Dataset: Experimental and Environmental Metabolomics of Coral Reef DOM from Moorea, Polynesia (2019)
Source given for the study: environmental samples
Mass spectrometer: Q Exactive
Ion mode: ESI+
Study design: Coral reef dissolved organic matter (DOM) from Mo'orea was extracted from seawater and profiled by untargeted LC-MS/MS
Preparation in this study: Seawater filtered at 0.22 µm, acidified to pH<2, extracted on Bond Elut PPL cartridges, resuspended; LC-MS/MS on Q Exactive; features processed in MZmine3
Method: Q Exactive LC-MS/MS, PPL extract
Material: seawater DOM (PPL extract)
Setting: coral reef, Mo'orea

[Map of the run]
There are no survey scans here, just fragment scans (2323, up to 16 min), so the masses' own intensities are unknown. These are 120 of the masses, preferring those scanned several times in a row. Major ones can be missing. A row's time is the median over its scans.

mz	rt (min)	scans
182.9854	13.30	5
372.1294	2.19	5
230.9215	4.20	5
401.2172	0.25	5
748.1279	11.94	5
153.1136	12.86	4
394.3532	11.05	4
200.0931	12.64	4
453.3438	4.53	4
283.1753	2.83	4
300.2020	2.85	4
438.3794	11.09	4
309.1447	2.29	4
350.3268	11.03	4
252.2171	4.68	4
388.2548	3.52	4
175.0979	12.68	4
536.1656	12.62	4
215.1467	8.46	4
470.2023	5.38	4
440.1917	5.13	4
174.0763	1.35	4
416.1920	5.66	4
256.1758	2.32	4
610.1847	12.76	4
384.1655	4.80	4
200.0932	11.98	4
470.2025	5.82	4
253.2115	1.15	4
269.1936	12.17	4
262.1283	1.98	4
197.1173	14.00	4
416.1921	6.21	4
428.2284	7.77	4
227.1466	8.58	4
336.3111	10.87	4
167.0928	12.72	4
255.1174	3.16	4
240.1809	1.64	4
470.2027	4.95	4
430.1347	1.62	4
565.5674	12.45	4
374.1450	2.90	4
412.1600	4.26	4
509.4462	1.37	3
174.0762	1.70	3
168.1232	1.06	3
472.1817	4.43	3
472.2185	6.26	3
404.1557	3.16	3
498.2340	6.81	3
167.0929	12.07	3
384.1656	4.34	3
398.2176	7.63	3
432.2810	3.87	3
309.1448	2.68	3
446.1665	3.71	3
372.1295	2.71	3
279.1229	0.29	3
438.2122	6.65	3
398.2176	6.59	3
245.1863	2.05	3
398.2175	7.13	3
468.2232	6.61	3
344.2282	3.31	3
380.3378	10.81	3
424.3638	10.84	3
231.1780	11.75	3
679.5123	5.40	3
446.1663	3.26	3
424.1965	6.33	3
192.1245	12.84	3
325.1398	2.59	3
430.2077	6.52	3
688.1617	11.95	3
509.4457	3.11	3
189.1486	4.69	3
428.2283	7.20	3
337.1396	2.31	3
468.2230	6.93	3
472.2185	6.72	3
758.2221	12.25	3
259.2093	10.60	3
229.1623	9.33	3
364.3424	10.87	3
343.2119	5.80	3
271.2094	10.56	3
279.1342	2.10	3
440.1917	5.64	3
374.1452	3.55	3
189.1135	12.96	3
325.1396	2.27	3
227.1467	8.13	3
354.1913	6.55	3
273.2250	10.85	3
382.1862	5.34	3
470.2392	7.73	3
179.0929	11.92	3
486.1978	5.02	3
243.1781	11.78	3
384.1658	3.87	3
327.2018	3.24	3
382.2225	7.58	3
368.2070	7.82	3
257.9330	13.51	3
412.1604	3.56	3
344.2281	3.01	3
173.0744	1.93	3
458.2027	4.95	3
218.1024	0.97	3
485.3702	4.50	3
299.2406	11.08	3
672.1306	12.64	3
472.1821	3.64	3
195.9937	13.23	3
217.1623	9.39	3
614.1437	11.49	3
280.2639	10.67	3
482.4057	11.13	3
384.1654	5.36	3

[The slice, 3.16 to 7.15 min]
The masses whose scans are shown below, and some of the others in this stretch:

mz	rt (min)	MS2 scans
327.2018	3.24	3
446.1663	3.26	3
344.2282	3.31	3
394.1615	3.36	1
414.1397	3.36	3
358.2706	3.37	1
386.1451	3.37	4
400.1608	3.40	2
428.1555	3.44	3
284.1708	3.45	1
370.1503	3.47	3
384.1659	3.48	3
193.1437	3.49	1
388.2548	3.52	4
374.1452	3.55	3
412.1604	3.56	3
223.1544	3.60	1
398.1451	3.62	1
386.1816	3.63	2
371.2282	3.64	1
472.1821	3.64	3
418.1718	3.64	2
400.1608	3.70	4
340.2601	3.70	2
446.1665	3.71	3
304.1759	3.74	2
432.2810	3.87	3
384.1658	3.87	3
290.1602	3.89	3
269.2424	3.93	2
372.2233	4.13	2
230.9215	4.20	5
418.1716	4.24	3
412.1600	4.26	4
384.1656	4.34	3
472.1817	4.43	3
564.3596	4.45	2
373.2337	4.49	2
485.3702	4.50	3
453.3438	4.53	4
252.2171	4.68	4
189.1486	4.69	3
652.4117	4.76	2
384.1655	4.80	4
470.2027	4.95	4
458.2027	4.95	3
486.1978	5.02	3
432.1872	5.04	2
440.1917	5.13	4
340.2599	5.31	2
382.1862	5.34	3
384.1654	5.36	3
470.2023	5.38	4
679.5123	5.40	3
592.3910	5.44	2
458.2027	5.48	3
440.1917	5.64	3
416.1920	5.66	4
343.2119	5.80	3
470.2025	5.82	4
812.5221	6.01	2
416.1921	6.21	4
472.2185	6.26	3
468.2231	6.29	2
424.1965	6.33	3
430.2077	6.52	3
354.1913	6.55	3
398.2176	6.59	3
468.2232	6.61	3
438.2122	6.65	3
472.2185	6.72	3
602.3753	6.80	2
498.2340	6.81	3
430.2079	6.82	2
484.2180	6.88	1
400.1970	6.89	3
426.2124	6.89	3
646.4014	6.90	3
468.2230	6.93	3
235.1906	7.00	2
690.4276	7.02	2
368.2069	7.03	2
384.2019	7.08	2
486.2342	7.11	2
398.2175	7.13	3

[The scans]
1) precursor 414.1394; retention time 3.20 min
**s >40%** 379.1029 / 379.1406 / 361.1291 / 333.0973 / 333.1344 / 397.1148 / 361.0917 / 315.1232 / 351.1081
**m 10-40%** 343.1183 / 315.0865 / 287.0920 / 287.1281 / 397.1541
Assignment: Likely formula C18H20O10 ([M+NH4]+, ion C18H24NO10+). Confidence 0.89.
Annotated peaks: m/z 397.1148 C18H21O10+ loss of NH3 | m/z 379.1029 C18H19O9+ loss of H2O + NH3 | m/z 361.0917 C18H17O8+ loss of 2 H2O + NH3 | m/z 351.1081 C17H19O8+ loss of CH5NO2 | m/z 333.0973 C17H17O7+ | m/z 315.0865 C17H15O6+ | m/z 287.1281 C17H19O4+ | m/z 287.0920 C16H15O5+

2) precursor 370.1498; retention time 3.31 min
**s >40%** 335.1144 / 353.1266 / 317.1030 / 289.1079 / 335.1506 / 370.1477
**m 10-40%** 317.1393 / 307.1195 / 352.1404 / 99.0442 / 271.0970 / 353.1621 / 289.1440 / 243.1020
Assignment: Ion formula C17H24NO8+; adduct and structure open. Confidence 0.94.
Annotated peaks: m/z 370.1477 C17H24NO8+ precursor | m/z 352.1404 C17H22NO7+ loss of H2O | m/z 317.1030 C17H17O6+ loss of 2 H2O + NH3 | m/z 289.1079 C16H17O5+ | m/z 271.0970 C16H15O4+ | m/z 243.1020 C15H15O3+ | m/z 99.0442 C5H7O2+

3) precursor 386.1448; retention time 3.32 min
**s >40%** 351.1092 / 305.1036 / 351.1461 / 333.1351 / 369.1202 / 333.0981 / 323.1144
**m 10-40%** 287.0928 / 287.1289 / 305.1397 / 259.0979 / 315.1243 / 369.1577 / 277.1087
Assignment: Likely formula C17H20O9 ([M+NH4]+, ion C17H24NO9+).

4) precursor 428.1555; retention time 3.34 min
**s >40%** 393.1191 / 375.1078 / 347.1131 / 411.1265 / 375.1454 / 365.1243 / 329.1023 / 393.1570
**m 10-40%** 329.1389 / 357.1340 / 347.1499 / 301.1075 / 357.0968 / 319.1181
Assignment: Likely formula C19H22O10 ([M+NH4]+, ion C19H26NO10+). Confidence 0.89.
Annotated peaks: m/z 393.1191 C19H21O9+ loss of H2O + NH3 | m/z 375.1078 C19H19O8+ loss of 2 H2O + NH3 | m/z 365.1243 C18H21O8+ loss of CH5NO2 | m/z 357.0968 C19H17O7+ | m/z 347.1131 C18H19O7+ | m/z 329.1023 C18H17O6+ | m/z 319.1181 C17H19O6+ | m/z 301.1075 C17H17O5+

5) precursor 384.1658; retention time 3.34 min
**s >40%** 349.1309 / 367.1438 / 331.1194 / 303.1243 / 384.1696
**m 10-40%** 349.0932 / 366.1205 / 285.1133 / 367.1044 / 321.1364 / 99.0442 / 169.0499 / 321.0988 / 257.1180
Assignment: Ion formula C18H26NO8+; adduct and structure open. Another ion of the same compound would help confirm this.

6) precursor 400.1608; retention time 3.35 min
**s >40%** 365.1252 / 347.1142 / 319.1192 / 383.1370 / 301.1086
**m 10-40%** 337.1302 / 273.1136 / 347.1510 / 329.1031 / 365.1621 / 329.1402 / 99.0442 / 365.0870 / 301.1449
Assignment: Likely formula C18H22O9 ([M+NH4]+, ion C18H26NO9+). Confidence 0.96.
Annotated peaks: m/z 347.1142 C18H19O7+ loss of 2 H2O + NH3 | m/z 329.1031 C18H17O6+ | m/z 319.1192 C17H19O6+ | m/z 301.1086 C17H17O5+ | m/z 273.1136 C16H17O4+ | m/z 99.0442 C5H7O2+

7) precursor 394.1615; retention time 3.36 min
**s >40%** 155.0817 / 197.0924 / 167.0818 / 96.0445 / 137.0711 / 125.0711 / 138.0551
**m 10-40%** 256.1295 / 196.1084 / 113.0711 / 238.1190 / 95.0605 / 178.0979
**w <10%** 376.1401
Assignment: Ion formula probably C18H24N3O7+. Confidence 0.60.
Annotated peaks: m/z 256.1295 C11H18N3O4+ | m/z 238.1190 C11H16N3O3+ | m/z 197.0924 C9H13N2O3+ | m/z 196.1084 C9H14N3O2+ | m/z 178.0979 C9H12N3O+ | m/z 167.0818 C8H11N2O2+ | m/z 155.0817 C7H11N2O2+ | m/z 138.0551 C7H8NO2+ | m/z 137.0711 C7H9N2O+ | m/z 125.0711 C6H9N2O+ | m/z 113.0711 C5H9N2O+ | m/z 96.0445 C5H6NO+ | m/z 95.0605 C5H7N2+

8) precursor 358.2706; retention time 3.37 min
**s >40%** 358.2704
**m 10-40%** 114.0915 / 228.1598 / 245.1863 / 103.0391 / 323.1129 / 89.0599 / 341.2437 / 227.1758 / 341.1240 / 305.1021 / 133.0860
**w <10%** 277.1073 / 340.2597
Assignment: [M+H]+ of C18H35N3O4; best candidate, uncertain: 6-[6-(6-aminohexanoylamino)hexanoylamino]hexanoic acid, NCCCCCC(=O)NCCCCCC(=O)NCCCCCC(=O)O. Confidence 0.68.
Structure candidates for C18H35N3O4 [M+H]+, most likely first: 6-[6-(6-aminohexanoylamino)hexanoylamino]hexanoic acid, NCCCCCC(=O)NCCCCCC(=O)NCCCCCC(=O)O, p=0.68 | none of these, p=0.32
Annotated peaks: m/z 358.2704 C18H36N3O4+ precursor | m/z 341.2437 C18H33N2O4+ loss of NH3 | m/z 340.2597 C18H34N3O3+ loss of H2O | m/z 245.1863 C12H25N2O3+ | m/z 228.1598 C12H22NO3+ | m/z 227.1758 C12H23N2O2+ | m/z 114.0915 C6H12NO+ | m/z 103.0391 C4H7O3+

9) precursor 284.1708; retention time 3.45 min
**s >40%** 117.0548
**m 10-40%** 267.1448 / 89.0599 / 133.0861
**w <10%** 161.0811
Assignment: [M+NH4]+ of C11H22O7; best candidate, uncertain: COC(=O)COCCOCCOCCOCCO. Confidence 0.69.
Structure candidates for C11H22O7 [M+NH4]+, most likely first: COC(=O)COCCOCCOCCOCCO, p=0.69 | none of these, p=0.31
Annotated peaks: m/z 267.1448 C11H23O7+ loss of NH3 | m/z 133.0861 C6H13O3+ | m/z 117.0548 C5H9O3+ | m/z 89.0599 C4H9O2+

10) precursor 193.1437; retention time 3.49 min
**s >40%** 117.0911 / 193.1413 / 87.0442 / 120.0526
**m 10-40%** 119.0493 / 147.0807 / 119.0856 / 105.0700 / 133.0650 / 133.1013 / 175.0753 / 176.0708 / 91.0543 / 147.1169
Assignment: Small ions: 117.0911 C6H13O2+.

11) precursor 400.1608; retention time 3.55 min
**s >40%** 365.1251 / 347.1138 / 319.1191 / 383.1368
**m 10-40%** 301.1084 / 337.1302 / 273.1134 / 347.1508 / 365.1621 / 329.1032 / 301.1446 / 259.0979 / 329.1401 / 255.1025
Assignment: Likely formula C18H22O9 ([M+NH4]+, ion C18H26NO9+). Confidence 0.99.
Annotated peaks: m/z 347.1138 C18H19O7+ loss of 2 H2O + NH3 | m/z 329.1032 C18H17O6+ | m/z 319.1191 C17H19O6+ | m/z 301.1084 C17H17O5+ | m/z 273.1134 C16H17O4+ | m/z 255.1025 C16H15O3+

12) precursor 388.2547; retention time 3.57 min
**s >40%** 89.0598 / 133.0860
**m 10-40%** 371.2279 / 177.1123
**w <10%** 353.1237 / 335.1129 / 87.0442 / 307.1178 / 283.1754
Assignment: [M+NH4]+ of C16H34O9; best candidate, uncertain: Octaethylene glycol, OCCOCCOCCOCCOCCOCCOCCOCCO. Confidence 0.61.
Structure candidates for C16H34O9 [M+NH4]+, most likely first: Octaethylene glycol, OCCOCCOCCOCCOCCOCCOCCOCCO, p=0.61 | none of these, p=0.39
Annotated peaks: m/z 371.2279 C16H35O9+ loss of NH3 | m/z 177.1123 C8H17O4+ | m/z 133.0860 C6H13O3+ | m/z 89.0598 C4H9O2+ | m/z 87.0442 C4H7O2+

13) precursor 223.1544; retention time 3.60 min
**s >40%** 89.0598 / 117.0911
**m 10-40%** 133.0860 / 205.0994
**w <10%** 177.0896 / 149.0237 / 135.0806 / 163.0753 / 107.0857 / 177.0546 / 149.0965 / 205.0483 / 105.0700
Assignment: [M+H]+ of C10H22O5; best candidate, uncertain: 3,6,9,12-Tetraoxatetradecan-1-ol, CCOCCOCCOCCOCCO. Confidence 0.58. Likely class: Organooxygen compounds.
Structure candidates for C10H22O5 [M+H]+, most likely first: 3,6,9,12-Tetraoxatetradecan-1-ol, CCOCCOCCOCCOCCO, p=0.58 | none of these, p=0.42
Annotated peaks: m/z 135.0806 C9H11O+ | m/z 133.0860 C6H13O3+ loss of C4H10O2 | m/z 117.0911 C6H13O2+ | m/z 89.0598 C4H9O2+

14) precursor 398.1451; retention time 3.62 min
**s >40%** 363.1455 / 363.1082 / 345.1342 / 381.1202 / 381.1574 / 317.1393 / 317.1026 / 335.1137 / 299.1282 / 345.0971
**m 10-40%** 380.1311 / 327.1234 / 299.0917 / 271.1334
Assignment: Ion formula C18H24NO9+; adduct and structure open. Confidence 0.95.
Annotated peaks: m/z 363.1082 C18H19O8+ loss of H2O + NH3 | m/z 345.0971 C18H17O7+ loss of 2 H2O + NH3 | m/z 335.1137 C17H19O7+ loss of CH5NO2 | m/z 317.1026 C17H17O6+ | m/z 299.0917 C17H15O5+ | m/z 271.1334 C17H19O3+

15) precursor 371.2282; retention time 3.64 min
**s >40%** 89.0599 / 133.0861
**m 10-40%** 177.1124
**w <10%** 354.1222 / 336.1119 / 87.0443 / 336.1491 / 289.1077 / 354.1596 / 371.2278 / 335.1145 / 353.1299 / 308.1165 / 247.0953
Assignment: [M+H]+ of C16H34O9; best candidate, uncertain: Octaethylene glycol, OCCOCCOCCOCCOCCOCCOCCOCCO. Confidence 0.65.
Structure candidates for C16H34O9 [M+H]+, most likely first: Octaethylene glycol, OCCOCCOCCOCCOCCOCCOCCOCCO, p=0.65 | none of these, p=0.35
Annotated peaks: m/z 371.2278 C16H35O9+ precursor | m/z 177.1124 C8H17O4+ | m/z 133.0861 C6H13O3+ | m/z 89.0599 C4H9O2+ | m/z 87.0443 C4H7O2+

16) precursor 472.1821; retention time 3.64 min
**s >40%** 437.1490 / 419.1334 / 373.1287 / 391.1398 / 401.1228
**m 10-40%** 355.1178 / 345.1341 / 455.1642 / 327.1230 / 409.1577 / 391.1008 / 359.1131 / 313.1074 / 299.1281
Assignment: Ion formula C21H30NO11+; adduct and structure open. Confidence 1.00.
Annotated peaks: m/z 419.1334 C21H23O9+ loss of 2 H2O + NH3 | m/z 409.1577 C16H27NO11+• | m/z 401.1228 C21H21O8+ | m/z 391.1398 C20H23O8+ | m/z 373.1287 C20H21O7+ | m/z 359.1131 C19H19O7+ | m/z 355.1178 C20H19O6+ | m/z 345.1341 C19H21O6+ | m/z 327.1230 C19H19O5+ | m/z 313.1074 C18H17O5+ | m/z 299.1281 C18H19O4+

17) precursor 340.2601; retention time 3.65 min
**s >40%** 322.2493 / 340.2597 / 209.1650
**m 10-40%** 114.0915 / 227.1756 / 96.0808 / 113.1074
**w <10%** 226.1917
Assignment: Likely O=C1CCCCCNC(=O)CCCCCNC(=O)CCCCCN1 (C18H33N3O3, [M+H]+). Confidence 0.75.
Structure candidates for C18H33N3O3 [M+H]+, most likely first: O=C1CCCCCNC(=O)CCCCCNC(=O)CCCCCN1, p=0.75 | none of these, p=0.25
Annotated peaks: m/z 340.2597 C18H34N3O3+ precursor | m/z 322.2493 C18H32N3O2+ loss of H2O | m/z 227.1756 C12H23N2O2+ | m/z 226.1917 C12H24N3O+ | m/z 209.1650 C12H21N2O+ | m/z 114.0915 C6H12NO+ | m/z 113.1074 C6H13N2+ | m/z 96.0808 C6H10N+

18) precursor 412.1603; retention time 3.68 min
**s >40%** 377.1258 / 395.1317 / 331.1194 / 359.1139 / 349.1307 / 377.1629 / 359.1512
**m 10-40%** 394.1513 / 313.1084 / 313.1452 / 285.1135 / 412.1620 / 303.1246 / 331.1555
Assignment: Ion formula C19H26NO9+; adduct and structure open.

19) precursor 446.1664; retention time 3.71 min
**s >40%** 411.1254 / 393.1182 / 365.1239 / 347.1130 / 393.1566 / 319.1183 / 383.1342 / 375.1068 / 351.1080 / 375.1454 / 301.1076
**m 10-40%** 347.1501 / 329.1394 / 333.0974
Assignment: Likely formula C19H24O11 ([M+NH4]+, ion C19H28NO11+). Confidence 0.90.
Annotated peaks: m/z 393.1182 C19H21O9+ loss of 2 H2O + NH3 | m/z 383.1342 C18H23O9+ loss of CH5NO2 | m/z 375.1068 C19H19O8+ | m/z 365.1239 C18H21O8+ | m/z 351.1080 C17H19O8+ | m/z 347.1130 C18H19O7+ | m/z 333.0974 C17H17O7+ | m/z 319.1183 C17H19O6+ | m/z 301.1076 C17H17O5+

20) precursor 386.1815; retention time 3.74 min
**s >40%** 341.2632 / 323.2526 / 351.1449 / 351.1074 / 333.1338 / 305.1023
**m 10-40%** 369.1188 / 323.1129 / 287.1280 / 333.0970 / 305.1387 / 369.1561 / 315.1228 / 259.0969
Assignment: Likely formula C18H24O8 ([M+NH4]+, ion C18H28NO8+). Confidence 0.99.
Annotated peaks: m/z 369.1561 C18H25O8+ loss of NH3 | m/z 351.1449 C18H23O7+ loss of H2O + NH3 | m/z 333.1338 C18H21O6+ loss of 2 H2O + NH3 | m/z 323.1129 C16H19O7+ | m/z 315.1228 C18H19O5+ | m/z 305.1387 C17H21O5+ | m/z 305.1023 C16H17O6+ | m/z 287.1280 C17H19O4+ | m/z 259.0969 C15H15O4+

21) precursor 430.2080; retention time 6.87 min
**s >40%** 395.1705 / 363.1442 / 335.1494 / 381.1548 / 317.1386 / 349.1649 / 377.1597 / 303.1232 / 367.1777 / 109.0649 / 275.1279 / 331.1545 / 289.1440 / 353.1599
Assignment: Likely formula C20H28O9 ([M+NH4]+, ion C20H32NO9+). Confidence 0.96.
Annotated peaks: m/z 395.1705 C20H27O8+ loss of H2O + NH3 | m/z 381.1548 C19H25O8+ | m/z 377.1597 C20H25O7+ loss of 2 H2O + NH3 | m/z 363.1442 C19H23O7+ | m/z 353.1599 C18H25O7+ loss of C2H7NO2 | m/z 349.1649 C19H25O6+ | m/z 335.1494 C18H23O6+ | m/z 331.1545 C19H23O5+ | m/z 317.1386 C18H21O5+ | m/z 303.1232 C17H19O5+ | m/z 289.1440 C17H21O4+ | m/z 109.0649 C7H9O+

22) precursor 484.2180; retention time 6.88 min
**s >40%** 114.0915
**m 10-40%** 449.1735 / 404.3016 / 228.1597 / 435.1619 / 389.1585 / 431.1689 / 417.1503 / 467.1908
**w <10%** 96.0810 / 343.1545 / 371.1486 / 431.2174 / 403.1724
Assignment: Ion formula C23H34NO10+; adduct and structure open. Confidence 0.95.
Annotated peaks: m/z 467.1908 C23H31O10+ loss of NH3 | m/z 389.1585 C21H25O7+ | m/z 371.1486 C21H23O6+ | m/z 343.1545 C20H23O5+ | m/z 228.1597 C12H22NO3+

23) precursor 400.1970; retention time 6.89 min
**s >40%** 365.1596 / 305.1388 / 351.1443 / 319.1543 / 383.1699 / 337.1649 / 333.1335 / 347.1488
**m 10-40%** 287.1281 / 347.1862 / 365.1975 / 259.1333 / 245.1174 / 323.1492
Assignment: Likely formula C19H26O8 ([M+NH4]+, ion C19H30NO8+). Confidence 0.96.
Annotated peaks: m/z 383.1699 C19H27O8+ loss of NH3 | m/z 365.1596 C19H25O7+ loss of H2O + NH3 | m/z 351.1443 C18H23O7+ | m/z 347.1488 C19H23O6+ loss of 2 H2O + NH3 | m/z 337.1649 C18H25O6+ loss of CH5NO2 | m/z 333.1335 C18H21O6+ | m/z 323.1492 C17H23O6+ loss of C2H7NO2 | m/z 319.1543 C18H23O5+ | m/z 305.1388 C17H21O5+ | m/z 287.1281 C17H19O4+ | m/z 259.1333 C16H19O3+

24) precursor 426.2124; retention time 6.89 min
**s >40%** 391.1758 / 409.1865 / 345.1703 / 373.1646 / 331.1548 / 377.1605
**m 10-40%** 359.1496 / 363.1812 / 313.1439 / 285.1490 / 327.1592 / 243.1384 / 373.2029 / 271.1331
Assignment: Likely formula C21H28O8 ([M+NH4]+, ion C21H32NO8+). Confidence 0.94.
Annotated peaks: m/z 409.1865 C21H29O8+ loss of NH3 | m/z 391.1758 C21H27O7+ loss of H2O + NH3 | m/z 377.1605 C20H25O7+ | m/z 373.1646 C21H25O6+ loss of 2 H2O + NH3 | m/z 363.1812 C20H27O6+ loss of CH5NO2 | m/z 359.1496 C20H23O6+ | m/z 345.1703 C20H25O5+ | m/z 331.1548 C19H23O5+ | m/z 327.1592 C20H23O4+ | m/z 313.1439 C19H21O4+ | m/z 285.1490 C18H21O3+ | m/z 243.1384 C16H19O2+

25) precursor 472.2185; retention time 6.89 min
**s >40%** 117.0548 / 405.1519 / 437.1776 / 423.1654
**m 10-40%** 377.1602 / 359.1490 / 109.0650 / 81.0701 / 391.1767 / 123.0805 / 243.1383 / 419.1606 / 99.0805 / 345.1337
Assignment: Likely formula C22H30O10 ([M+NH4]+, ion C22H34NO10+). Confidence 0.93.
Annotated peaks: m/z 423.1654 C21H27O9+ | m/z 391.1767 C21H27O7+ | m/z 377.1602 C20H25O7+ | m/z 359.1490 C20H23O6+ | m/z 345.1337 C19H21O6+ | m/z 243.1383 C16H19O2+ | m/z 123.0805 C8H11O+ | m/z 117.0548 C5H9O3+ | m/z 109.0650 C7H9O+ | m/z 99.0805 C6H11O+ | m/z 81.0701 C6H9+

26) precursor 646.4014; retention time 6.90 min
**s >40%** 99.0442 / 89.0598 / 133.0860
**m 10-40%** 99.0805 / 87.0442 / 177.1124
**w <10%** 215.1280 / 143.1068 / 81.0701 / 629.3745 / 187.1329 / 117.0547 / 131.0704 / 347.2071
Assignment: Likely formula C29H56O14 ([M+NH4]+, ion C29H60NO14+). Confidence 0.98.
Structure candidates for C29H56O14 [M+NH4]+, most likely first: C#CCOCCOCCOCCOCCOCCOCCOCCOCCOCCOCCOCCOCCOCCO, p=0.21 | none of these, p=0.79
Annotated peaks: m/z 629.3745 C29H57O14+ loss of NH3 | m/z 215.1280 C11H19O4+ | m/z 187.1329 C10H19O3+ | m/z 177.1124 C8H17O4+ | m/z 143.1068 C8H15O2+ | m/z 133.0860 C6H13O3+ | m/z 117.0547 C5H9O3+ | m/z 99.0805 C6H11O+ | m/z 99.0442 C5H7O2+ | m/z 89.0598 C4H9O2+ | m/z 87.0442 C4H7O2+ | m/z 81.0701 C6H9+

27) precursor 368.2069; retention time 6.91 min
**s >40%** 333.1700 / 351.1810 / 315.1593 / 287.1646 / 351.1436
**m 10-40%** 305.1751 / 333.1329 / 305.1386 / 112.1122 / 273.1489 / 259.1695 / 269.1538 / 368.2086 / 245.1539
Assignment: Ion formula C19H30NO6+; adduct and structure open. Confidence 1.00.
Annotated peaks: m/z 368.2086 C19H30NO6+ precursor | m/z 351.1810 C19H27O6+ loss of NH3 | m/z 333.1700 C19H25O5+ loss of H2O + NH3 | m/z 315.1593 C19H23O4+ loss of 2 H2O + NH3 | m/z 305.1751 C18H25O4+ loss of CH5NO2 | m/z 305.1386 C17H21O5+ | m/z 287.1646 C18H23O3+ | m/z 273.1489 C17H21O3+ | m/z 269.1538 C18H21O2+ | m/z 259.1695 C17H23O2+ | m/z 245.1539 C16H21O2+

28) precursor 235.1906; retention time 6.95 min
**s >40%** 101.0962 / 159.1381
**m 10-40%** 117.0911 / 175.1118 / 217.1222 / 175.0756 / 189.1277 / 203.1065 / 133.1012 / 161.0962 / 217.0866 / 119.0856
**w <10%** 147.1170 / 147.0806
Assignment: Likely formula C12H26O4 ([M+H]+, ion C12H27O4+). Confidence 0.91. Likely class: Organooxygen compounds.
Annotated peaks: m/z 159.1381 C9H19O2+ loss of C3H8O2 | m/z 147.1170 C11H15+ | m/z 133.1012 C10H13+ | m/z 119.0856 C9H11+ | m/z 117.0911 C6H13O2+ | m/z 101.0962 C6H13O+

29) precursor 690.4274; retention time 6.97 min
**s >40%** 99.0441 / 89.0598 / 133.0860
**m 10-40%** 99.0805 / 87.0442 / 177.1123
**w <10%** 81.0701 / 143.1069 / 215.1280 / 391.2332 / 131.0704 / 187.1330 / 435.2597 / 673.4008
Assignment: Likely formula C31H60O15 ([M+NH4]+, ion C31H64NO15+). Confidence 0.99.
Structure candidates for C31H60O15 [M+NH4]+, most likely first: C#CCOCCOCCOCCOCCOCCOCCOCCOCCOCCOCCOCCOCCOCCOCCO, p=0.19 | C=CC(=O)OCCOCCOCCOCCOCCOCCOCCOCCOCCOCCOCCOCCOCCOCC, p=0.06 | none of these, p=0.75
Annotated peaks: m/z 673.4008 C31H61O15+ loss of NH3 | m/z 215.1280 C11H19O4+ | m/z 187.1330 C10H19O3+ | m/z 177.1123 C8H17O4+ | m/z 143.1069 C8H15O2+ | m/z 133.0860 C6H13O3+ | m/z 131.0704 C6H11O3+ | m/z 99.0805 C6H11O+ | m/z 99.0441 C5H7O2+ | m/z 89.0598 C4H9O2+ | m/z 87.0442 C4H7O2+ | m/z 81.0701 C6H9+

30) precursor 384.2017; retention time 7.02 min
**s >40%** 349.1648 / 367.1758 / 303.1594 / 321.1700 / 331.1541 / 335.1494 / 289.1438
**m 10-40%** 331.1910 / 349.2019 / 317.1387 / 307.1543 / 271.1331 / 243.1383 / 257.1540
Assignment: Likely formula C19H26O7 ([M+NH4]+, ion C19H30NO7+). Confidence 0.97.
Annotated peaks: m/z 367.1758 C19H27O7+ loss of NH3 | m/z 349.1648 C19H25O6+ loss of H2O + NH3 | m/z 335.1494 C18H23O6+ | m/z 331.1541 C19H23O5+ loss of 2 H2O + NH3 | m/z 321.1700 C18H25O5+ loss of CH5NO2 | m/z 317.1387 C18H21O5+ | m/z 307.1543 C17H23O5+ loss of C2H7NO2 | m/z 303.1594 C18H23O4+ | m/z 289.1438 C17H21O4+ | m/z 271.1331 C17H19O3+ | m/z 257.1540 C17H21O2+ | m/z 243.1383 C16H19O2+

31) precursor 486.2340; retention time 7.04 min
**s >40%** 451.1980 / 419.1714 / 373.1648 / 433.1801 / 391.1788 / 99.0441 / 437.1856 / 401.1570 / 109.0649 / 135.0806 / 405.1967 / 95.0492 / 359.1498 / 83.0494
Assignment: Likely formula C23H32O10 ([M+NH4]+, ion C23H36NO10+). Confidence 0.96.
Annotated peaks: m/z 451.1980 C23H31O9+ loss of H2O + NH3 | m/z 419.1714 C22H27O8+ | m/z 373.1648 C21H25O6+ | m/z 359.1498 C20H23O6+ | m/z 135.0806 C9H11O+ | m/z 109.0649 C7H9O+ | m/z 99.0441 C5H7O2+ | m/z 95.0492 C6H7O+ | m/z 83.0494 C5H7O+

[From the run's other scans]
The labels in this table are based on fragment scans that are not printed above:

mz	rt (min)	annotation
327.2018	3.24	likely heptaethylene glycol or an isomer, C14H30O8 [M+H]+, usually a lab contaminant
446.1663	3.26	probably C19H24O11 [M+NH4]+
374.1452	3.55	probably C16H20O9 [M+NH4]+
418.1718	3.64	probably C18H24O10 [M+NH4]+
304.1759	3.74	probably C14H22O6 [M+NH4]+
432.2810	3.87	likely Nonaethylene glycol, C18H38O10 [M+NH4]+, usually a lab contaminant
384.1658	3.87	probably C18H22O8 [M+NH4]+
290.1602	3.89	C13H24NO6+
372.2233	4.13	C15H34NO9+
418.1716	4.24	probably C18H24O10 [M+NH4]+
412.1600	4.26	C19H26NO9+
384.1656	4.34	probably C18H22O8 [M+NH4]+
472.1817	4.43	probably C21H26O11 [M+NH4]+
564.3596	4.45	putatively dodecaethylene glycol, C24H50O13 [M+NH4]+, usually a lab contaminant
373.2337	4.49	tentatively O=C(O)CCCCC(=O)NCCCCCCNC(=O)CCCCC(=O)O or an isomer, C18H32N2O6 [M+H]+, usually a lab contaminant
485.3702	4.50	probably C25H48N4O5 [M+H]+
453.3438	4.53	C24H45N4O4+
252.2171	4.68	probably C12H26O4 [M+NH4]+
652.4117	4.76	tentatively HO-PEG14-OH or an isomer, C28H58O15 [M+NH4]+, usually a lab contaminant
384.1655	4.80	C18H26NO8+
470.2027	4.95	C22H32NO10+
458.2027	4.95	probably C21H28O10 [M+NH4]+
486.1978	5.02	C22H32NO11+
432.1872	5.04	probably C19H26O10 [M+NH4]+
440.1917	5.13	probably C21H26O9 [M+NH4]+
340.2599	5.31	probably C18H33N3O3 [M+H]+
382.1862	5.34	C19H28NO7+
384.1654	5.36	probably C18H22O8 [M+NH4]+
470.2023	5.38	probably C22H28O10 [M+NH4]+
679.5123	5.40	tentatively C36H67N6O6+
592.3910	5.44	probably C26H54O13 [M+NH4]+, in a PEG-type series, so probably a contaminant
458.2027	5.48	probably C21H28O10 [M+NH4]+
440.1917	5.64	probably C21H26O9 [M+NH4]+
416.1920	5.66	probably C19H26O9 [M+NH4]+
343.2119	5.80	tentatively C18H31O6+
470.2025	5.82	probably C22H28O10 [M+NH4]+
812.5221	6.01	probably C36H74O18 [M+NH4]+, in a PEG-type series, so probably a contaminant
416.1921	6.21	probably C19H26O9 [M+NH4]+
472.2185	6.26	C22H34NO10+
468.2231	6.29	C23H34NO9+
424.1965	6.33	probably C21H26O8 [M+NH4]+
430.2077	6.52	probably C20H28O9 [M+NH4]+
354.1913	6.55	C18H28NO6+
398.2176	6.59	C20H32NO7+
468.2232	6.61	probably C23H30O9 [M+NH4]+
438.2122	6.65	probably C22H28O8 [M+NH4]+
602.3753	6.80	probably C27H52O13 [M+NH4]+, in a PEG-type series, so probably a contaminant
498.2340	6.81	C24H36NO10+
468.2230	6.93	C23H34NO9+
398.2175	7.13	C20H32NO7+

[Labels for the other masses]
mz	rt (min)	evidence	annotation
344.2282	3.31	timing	probably [M+NH4]+ of the molecule that gives 327.2018 (likely heptaethylene glycol or an isomer), usually a lab contaminant
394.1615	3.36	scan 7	tentatively C18H24N3O7+
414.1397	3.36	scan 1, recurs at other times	probably C18H20O10 [M+NH4]+ (perhaps background, or a peak's tail)
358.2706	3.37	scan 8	tentatively 6-[6-(6-aminohexanoylamino)hexanoylamino]hexanoic acid, C18H35N3O4 [M+H]+, usually a lab contaminant
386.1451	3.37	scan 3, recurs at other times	probably C17H20O9 [M+NH4]+ (perhaps background, or a peak's tail)
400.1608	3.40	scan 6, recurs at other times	probably C18H22O9 [M+NH4]+ (perhaps background, or a peak's tail)
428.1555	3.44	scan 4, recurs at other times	probably C19H22O10 [M+NH4]+ (perhaps background, or a peak's tail)
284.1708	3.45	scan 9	tentatively COC(=O)COCCOCCOCCOCCO, C11H22O7 [M+NH4]+, usually a lab contaminant
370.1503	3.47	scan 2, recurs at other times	C17H24NO8+ (perhaps background, or a peak's tail)
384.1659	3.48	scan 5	probably C18H26NO8+
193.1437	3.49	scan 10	unlabelled
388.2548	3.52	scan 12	tentatively Octaethylene glycol, C16H34O9 [M+NH4]+, usually a lab contaminant
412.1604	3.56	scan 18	probably C19H26NO9+
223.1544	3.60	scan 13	tentatively 3,6,9,12-Tetraoxatetradecan-1-ol, C10H22O5 [M+H]+, usually a lab contaminant
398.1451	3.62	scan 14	C18H24NO9+
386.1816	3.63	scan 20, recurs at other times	probably C18H24O8 [M+NH4]+ (perhaps background, or a peak's tail)
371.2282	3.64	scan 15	tentatively Octaethylene glycol, C16H34O9 [M+H]+, usually a lab contaminant
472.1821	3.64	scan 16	C21H30NO11+
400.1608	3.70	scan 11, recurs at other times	probably C18H22O9 [M+NH4]+ (perhaps background, or a peak's tail)
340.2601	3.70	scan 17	likely O=C1CCCCCNC(=O)CCCCCNC(=O)CCCCCN1, C18H33N3O3 [M+H]+, usually a lab contaminant
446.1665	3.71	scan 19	probably C19H24O11 [M+NH4]+
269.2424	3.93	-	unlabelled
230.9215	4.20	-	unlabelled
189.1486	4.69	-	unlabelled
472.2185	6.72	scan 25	probably C22H30O10 [M+NH4]+
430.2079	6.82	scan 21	probably C20H28O9 [M+NH4]+
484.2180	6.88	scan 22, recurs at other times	C23H34NO10+ (perhaps background, or a peak's tail)
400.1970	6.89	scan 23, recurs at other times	probably C19H26O8 [M+NH4]+ (perhaps background, or a peak's tail)
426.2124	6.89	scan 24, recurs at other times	probably C21H28O8 [M+NH4]+ (perhaps background, or a peak's tail)
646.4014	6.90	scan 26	probably C29H56O14 [M+NH4]+, in a PEG-type series, so probably a contaminant
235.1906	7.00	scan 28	probably C12H26O4 [M+H]+
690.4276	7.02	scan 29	probably C31H60O15 [M+NH4]+, in a PEG-type series, so probably a contaminant
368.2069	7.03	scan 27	C19H30NO6+
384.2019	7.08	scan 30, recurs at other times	probably C19H26O7 [M+NH4]+ (perhaps background, or a peak's tail)
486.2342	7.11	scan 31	probably C23H32O10 [M+NH4]+

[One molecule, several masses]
- At 3.24 min, 2 masses probably come from one molecule, likely heptaethylene glycol or an isomer (C14H30O8), usually a lab contaminant: 327.2018 [M+H]+ and 344.2282 [M+NH4]+.